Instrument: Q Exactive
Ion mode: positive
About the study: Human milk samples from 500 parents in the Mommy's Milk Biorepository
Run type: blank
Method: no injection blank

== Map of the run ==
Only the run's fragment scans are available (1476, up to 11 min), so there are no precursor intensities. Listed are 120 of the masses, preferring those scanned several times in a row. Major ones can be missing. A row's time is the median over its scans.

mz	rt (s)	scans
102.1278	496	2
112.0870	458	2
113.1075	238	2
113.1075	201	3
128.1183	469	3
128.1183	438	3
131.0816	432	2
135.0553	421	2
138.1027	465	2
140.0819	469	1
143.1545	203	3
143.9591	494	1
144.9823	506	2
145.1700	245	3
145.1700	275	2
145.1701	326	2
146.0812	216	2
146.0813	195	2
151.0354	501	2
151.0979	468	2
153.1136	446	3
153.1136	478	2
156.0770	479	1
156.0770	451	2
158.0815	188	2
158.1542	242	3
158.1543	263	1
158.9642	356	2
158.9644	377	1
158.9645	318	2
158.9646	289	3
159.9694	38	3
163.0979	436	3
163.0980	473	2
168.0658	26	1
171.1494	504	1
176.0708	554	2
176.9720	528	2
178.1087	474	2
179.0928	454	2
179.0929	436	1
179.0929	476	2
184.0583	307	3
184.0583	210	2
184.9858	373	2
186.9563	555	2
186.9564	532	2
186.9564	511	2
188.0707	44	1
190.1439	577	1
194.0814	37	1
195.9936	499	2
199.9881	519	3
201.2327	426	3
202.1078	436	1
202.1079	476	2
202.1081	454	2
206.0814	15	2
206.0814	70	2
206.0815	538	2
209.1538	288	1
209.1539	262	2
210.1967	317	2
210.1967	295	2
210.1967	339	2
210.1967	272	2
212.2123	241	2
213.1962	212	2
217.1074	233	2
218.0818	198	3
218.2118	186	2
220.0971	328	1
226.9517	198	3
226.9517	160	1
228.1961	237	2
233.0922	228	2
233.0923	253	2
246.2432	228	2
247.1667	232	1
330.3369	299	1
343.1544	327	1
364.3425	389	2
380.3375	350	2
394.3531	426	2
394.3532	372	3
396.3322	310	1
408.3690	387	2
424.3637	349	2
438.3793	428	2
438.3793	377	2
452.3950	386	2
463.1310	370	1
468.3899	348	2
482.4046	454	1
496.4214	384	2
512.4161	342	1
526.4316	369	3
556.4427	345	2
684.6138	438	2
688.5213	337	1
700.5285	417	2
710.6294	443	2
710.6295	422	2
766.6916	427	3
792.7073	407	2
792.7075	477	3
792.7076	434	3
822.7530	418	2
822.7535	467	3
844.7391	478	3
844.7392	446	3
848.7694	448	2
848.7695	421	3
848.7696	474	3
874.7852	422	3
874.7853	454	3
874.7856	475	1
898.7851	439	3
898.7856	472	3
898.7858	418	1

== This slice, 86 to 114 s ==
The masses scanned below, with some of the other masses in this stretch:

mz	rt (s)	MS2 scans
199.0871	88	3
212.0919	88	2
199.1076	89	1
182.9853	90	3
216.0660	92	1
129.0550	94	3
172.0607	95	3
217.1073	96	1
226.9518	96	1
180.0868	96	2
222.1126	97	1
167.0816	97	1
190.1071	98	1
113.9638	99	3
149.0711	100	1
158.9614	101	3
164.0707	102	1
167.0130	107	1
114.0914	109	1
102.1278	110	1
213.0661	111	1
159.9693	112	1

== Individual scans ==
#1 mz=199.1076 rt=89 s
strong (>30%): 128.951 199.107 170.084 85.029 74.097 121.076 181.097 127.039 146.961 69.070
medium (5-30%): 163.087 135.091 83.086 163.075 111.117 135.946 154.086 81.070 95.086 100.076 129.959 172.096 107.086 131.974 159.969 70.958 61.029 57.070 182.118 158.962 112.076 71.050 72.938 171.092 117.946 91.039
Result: Ion formula probably C9H15N2O3+.
Peak assignments:
- 57.070 C4H9+
- 61.029 C2H5O2+
- 69.070 C5H9+
- 71.050 C4H7O+
- 74.097 C4H12N+
- 81.070 C6H9+
- 83.086 C6H11+
- 85.029 C4H5O2+
- 91.039 C3H7O3+
- 95.086 C7H11+
- 100.076 C5H10NO+
- 107.086 C8H11+
- 111.117 C8H15+
- 112.076 C6H10NO+
- 121.076 C7H9N2+
- 127.039 C6H7O3+
- 135.091 C8H11N2+
- 154.086 C8H12NO2+
- 163.087 C9H11N2O+
- 172.096 C8H14NO3+
- 181.097 C9H13N2O2+
- 199.107 C9H15N2O3+ precursor

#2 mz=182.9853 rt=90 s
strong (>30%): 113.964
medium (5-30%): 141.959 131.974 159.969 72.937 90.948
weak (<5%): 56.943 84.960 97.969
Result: Likely inorganic or metal-containing ion.

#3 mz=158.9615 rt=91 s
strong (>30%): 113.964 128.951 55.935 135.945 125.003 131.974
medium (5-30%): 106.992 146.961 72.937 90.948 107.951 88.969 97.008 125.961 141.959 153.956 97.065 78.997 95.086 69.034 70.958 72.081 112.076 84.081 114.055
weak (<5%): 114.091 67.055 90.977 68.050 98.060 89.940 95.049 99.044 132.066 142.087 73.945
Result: Likely salt cluster ion.

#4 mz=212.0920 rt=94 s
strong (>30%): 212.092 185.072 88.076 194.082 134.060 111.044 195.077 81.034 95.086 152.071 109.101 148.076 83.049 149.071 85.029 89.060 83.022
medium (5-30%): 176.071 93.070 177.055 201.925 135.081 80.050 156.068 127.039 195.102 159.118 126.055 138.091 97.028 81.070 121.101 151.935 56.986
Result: Ion formula probably C10H14NO4+.
Peak assignments:
- 80.050 C5H6N+
- 81.034 C5H5O+
- 81.070 C6H9+
- 83.049 C5H7O+
- 85.029 C4H5O2+
- 88.076 C4H10NO+
- 89.060 C4H9O2+
- 93.070 C7H9+
- 95.086 C7H11+
- 97.028 C5H5O2+
- 109.101 C8H13+
- 111.044 C6H7O2+
- 121.101 C9H13+
- 126.055 C6H8NO2+
- 127.039 C6H7O3+
- 134.060 C8H8NO+
- 135.081 C9H11O+
- 138.091 C8H12NO+
- 148.076 C9H10NO+
- 152.071 C8H10NO2+
- 176.071 C10H10NO2+
- 177.055 C10H9O3+
- 194.082 C10H12NO3+
- 212.092 C10H14NO4+ precursor

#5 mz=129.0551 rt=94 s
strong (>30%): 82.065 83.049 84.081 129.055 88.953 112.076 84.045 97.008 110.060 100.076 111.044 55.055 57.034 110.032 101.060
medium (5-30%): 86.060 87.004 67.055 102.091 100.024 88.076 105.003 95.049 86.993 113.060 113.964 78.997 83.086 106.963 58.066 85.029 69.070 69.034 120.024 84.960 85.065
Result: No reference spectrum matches. No formula scored well. Losses from the precursor: H2O to 111.044, CO to 101.060, CH2O2 to 83.049, C2H2O3 to 55.055. Fragments with one fitting formula: 113.060 C6H9O2+, 111.044 C6H7O2+, 101.060 C5H9O2+, 95.049 C6H7O+, 85.065 C5H9O+, 85.029 C4H5O2+, 84.045 C4H6NO+, 83.049 C5H7O+, 69.070 C5H9+, 69.034 C4H5O+, 67.055 C5H7+, 57.034 C3H5O+, 55.055 C4H7+. Commonly read as 84.045 (glutamate or glutamine fragment), though other structures fit.

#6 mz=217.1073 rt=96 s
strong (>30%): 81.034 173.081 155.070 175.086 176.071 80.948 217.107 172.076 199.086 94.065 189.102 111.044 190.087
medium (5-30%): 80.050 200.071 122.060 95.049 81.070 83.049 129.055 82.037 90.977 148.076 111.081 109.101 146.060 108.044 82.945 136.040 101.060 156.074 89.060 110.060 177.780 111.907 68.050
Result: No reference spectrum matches. Ranked ion formulas (unconfirmed): C10H17O5+ 0.17. Fragments with one fitting formula: 173.081 C8H13O4+, 155.070 C8H11O3+, 129.055 C6H9O3+, 122.060 C7H8NO+, 111.081 C7H11O+, 111.044 C6H7O2+, 110.060 C6H8NO+, 109.101 C8H13+, 101.060 C5H9O2+, 95.049 C6H7O+, 94.065 C6H8N+, 89.060 C4H9O2+, 83.049 C5H7O+, 81.070 C6H9+, 81.034 C5H5O+, 80.050 C5H6N+, 68.050 C4H6N+.

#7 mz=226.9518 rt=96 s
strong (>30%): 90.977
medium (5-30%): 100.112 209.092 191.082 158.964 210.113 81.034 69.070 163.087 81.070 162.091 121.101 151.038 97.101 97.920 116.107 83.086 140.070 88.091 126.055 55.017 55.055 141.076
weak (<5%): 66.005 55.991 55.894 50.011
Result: Likely salt cluster ion. A better scan would help confirm this.

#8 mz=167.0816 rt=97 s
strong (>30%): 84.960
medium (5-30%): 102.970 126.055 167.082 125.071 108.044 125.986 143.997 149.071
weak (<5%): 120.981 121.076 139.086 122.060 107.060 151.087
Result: Likely formula C8H10N2O2 ([M+H]+, ion C8H11N2O2+). Some main peaks are unassigned, so the spectrum may be mixed.

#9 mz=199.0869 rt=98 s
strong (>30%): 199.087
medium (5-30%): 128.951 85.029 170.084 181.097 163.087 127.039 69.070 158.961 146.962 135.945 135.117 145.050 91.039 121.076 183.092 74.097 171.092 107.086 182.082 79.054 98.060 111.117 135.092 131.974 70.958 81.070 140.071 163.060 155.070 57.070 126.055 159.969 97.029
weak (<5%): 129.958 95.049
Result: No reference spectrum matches. No formula scored well. Losses from the precursor: CO to 171.092. Fragments with one fitting formula: 171.092 C11H11N2+, 135.117 C10H15+, 135.092 C8H11N2+, 121.076 C7H9N2+, 111.117 C8H15+, 107.086 C8H11+, 95.049 C6H7O+, 81.070 C6H9+, 79.054 C6H7+, 69.070 C5H9+, 57.070 C4H9+.

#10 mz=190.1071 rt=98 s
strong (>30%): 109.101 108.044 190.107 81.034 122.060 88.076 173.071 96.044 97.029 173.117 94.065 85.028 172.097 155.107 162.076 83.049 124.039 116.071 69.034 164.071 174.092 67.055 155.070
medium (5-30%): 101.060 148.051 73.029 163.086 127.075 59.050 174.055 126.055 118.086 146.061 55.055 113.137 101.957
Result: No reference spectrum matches. Ranked ion formulas (unconfirmed): C8H16NO4+ 0.88. Top candidate: [M+H]+ of C8H15NO4. If C8H16NO4+: assigned ions: 172.097 C8H14NO3+, 162.076 C6H12NO4+, 155.070 C8H11O3+, 127.075 C7H11O2+, 126.055 C6H8NO2+, 124.039 C6H6NO2+, 122.060 C7H8NO+, 118.086 C5H12NO2+, 116.071 C5H10NO2+, 108.044 C6H6NO+, 101.060 C5H9O2+, 97.029 C5H5O2+, 96.044 C5H6NO+, 94.065 C6H8N+, 88.076 C4H10NO+, 85.028 C4H5O2+, 83.049 C5H7O+, 81.034 C5H5O+, 73.029 C3H5O2+, 69.034 C4H5O+, 67.055 C5H7+, 59.050 C3H7O+, 55.055 C4H7+. Losses from the precursor: H2O to 172.097, C2H4 to 162.076, H2O + NH3 to 155.070.

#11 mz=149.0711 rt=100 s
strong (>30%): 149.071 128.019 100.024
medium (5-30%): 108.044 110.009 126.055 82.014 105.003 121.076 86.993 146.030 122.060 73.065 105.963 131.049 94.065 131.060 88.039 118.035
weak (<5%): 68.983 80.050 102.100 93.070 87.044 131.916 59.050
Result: Composition C8H9N2O+; not identified further. A better scan would help confirm this. Some main peaks are unassigned, so the spectrum may be mixed.

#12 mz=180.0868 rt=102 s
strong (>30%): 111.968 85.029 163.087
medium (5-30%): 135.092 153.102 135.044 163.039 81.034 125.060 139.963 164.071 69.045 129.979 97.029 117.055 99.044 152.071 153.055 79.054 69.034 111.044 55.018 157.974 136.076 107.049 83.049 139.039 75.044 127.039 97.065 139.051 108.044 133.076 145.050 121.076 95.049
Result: Ion formula probably C6H14NO5+. Some main peaks are unassigned, so the spectrum may be mixed.

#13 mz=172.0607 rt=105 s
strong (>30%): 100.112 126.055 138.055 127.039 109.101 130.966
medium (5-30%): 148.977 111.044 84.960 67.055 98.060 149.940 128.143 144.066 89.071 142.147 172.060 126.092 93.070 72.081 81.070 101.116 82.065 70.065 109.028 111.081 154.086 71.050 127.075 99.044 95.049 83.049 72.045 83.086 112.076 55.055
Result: Composition C7H10NO4+; not identified further. A better scan would help confirm this.

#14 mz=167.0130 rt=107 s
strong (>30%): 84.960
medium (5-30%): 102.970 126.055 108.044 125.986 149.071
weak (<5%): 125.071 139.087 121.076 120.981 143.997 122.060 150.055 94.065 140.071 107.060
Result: Reads as calcium adduct ion (CaC5H7N2O2+).

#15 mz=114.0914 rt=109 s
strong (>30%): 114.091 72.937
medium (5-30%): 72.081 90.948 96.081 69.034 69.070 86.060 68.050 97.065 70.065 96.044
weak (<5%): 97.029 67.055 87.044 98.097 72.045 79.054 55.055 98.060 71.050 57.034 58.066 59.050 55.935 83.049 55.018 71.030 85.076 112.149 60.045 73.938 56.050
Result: Likely formula C6H11NO ([M+H]+, ion C6H12NO+).
Peak assignments:
- 55.018 C3H3O+
- 55.055 C4H7+
- 57.034 C3H5O+
- 58.066 C3H8N+
- 59.050 C3H7O+
- 67.055 C5H7+
- 68.050 C4H6N+
- 69.034 C4H5O+
- 69.070 C5H9+
- 70.065 C4H8N+
- 71.050 C4H7O+
- 72.045 C3H6NO+
- 72.081 C4H10N+
- 79.054 C6H7+
- 83.049 C5H7O+
- 86.060 C4H8NO+
- 96.081 C6H10N+
- 97.065 C6H9O+
- 98.060 C5H8NO+
- 114.091 C6H12NO+ precursor
Ranked candidates for C6H11NO [M+H]+:
- Caprolactam, OC1=NCCCCC1: 13%
- 3-iminohexan-2-one, CCCC(=N)C(C)=O: 5%
- none of these: 82%

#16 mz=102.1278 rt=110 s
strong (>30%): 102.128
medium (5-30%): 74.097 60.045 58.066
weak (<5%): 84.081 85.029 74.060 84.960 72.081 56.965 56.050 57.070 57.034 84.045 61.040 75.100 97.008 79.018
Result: Likely formula C6H15N ([M+H]+, ion C6H16N+).

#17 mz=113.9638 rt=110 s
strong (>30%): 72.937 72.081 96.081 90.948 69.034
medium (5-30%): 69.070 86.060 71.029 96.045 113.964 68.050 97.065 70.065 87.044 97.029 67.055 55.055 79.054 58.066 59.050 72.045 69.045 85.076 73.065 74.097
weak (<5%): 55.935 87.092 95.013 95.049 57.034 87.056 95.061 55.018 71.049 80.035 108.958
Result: Reads as iron adduct ion (FeC2H4NO+). A better scan would help confirm this.

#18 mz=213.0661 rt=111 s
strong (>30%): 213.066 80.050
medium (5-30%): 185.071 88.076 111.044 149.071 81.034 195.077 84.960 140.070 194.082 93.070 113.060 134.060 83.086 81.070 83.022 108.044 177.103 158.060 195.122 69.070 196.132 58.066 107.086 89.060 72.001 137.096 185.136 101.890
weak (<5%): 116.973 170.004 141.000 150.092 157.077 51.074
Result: Composition C12H9N2O2+; not identified further.

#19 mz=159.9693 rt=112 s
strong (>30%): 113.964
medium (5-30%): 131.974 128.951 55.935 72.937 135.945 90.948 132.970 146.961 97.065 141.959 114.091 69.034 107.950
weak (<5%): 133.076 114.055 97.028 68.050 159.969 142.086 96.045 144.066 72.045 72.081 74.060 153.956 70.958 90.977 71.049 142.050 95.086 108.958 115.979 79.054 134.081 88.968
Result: Likely inorganic or metal-containing ion.

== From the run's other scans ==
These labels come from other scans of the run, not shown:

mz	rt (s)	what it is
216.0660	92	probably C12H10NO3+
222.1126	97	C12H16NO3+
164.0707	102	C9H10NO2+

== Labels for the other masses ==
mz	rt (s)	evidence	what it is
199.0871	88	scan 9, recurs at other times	unknown (perhaps background, or a peak's tail)
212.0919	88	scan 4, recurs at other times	tentatively C10H14NO4+ (perhaps background, or a peak's tail)
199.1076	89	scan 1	tentatively C9H15N2O3+
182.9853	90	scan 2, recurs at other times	probably an inorganic or metal-containing ion (perhaps background, or a peak's tail)
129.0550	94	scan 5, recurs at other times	unknown (perhaps background, or a peak's tail)
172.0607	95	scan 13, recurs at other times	probably C7H10NO4+ (perhaps background, or a peak's tail)
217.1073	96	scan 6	unknown
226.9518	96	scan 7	probably a salt cluster ion
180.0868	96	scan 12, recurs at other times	tentatively C6H14NO5+ (the spectrum may be mixed) (perhaps background, or a peak's tail)
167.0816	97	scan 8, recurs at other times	probably C8H10N2O2 [M+H]+ (the spectrum may be mixed) (perhaps background, or a peak's tail)
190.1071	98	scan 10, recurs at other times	unknown (perhaps background, or a peak's tail)
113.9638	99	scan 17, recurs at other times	probably an iron adduct ion (perhaps background, or a peak's tail)
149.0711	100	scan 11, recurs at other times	probably C8H9N2O+ (the spectrum may be mixed) (perhaps background, or a peak's tail)
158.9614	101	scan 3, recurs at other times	probably a salt cluster ion (perhaps background, or a peak's tail)
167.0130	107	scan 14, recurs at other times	probably a calcium adduct ion (perhaps background, or a peak's tail)
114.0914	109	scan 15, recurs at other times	probably C6H11NO [M+H]+ (perhaps background, or a peak's tail)
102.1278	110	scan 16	probably C6H15N [M+H]+
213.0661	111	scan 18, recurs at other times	probably C12H9N2O2+ (perhaps background, or a peak's tail)
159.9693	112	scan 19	probably an inorganic or metal-containing ion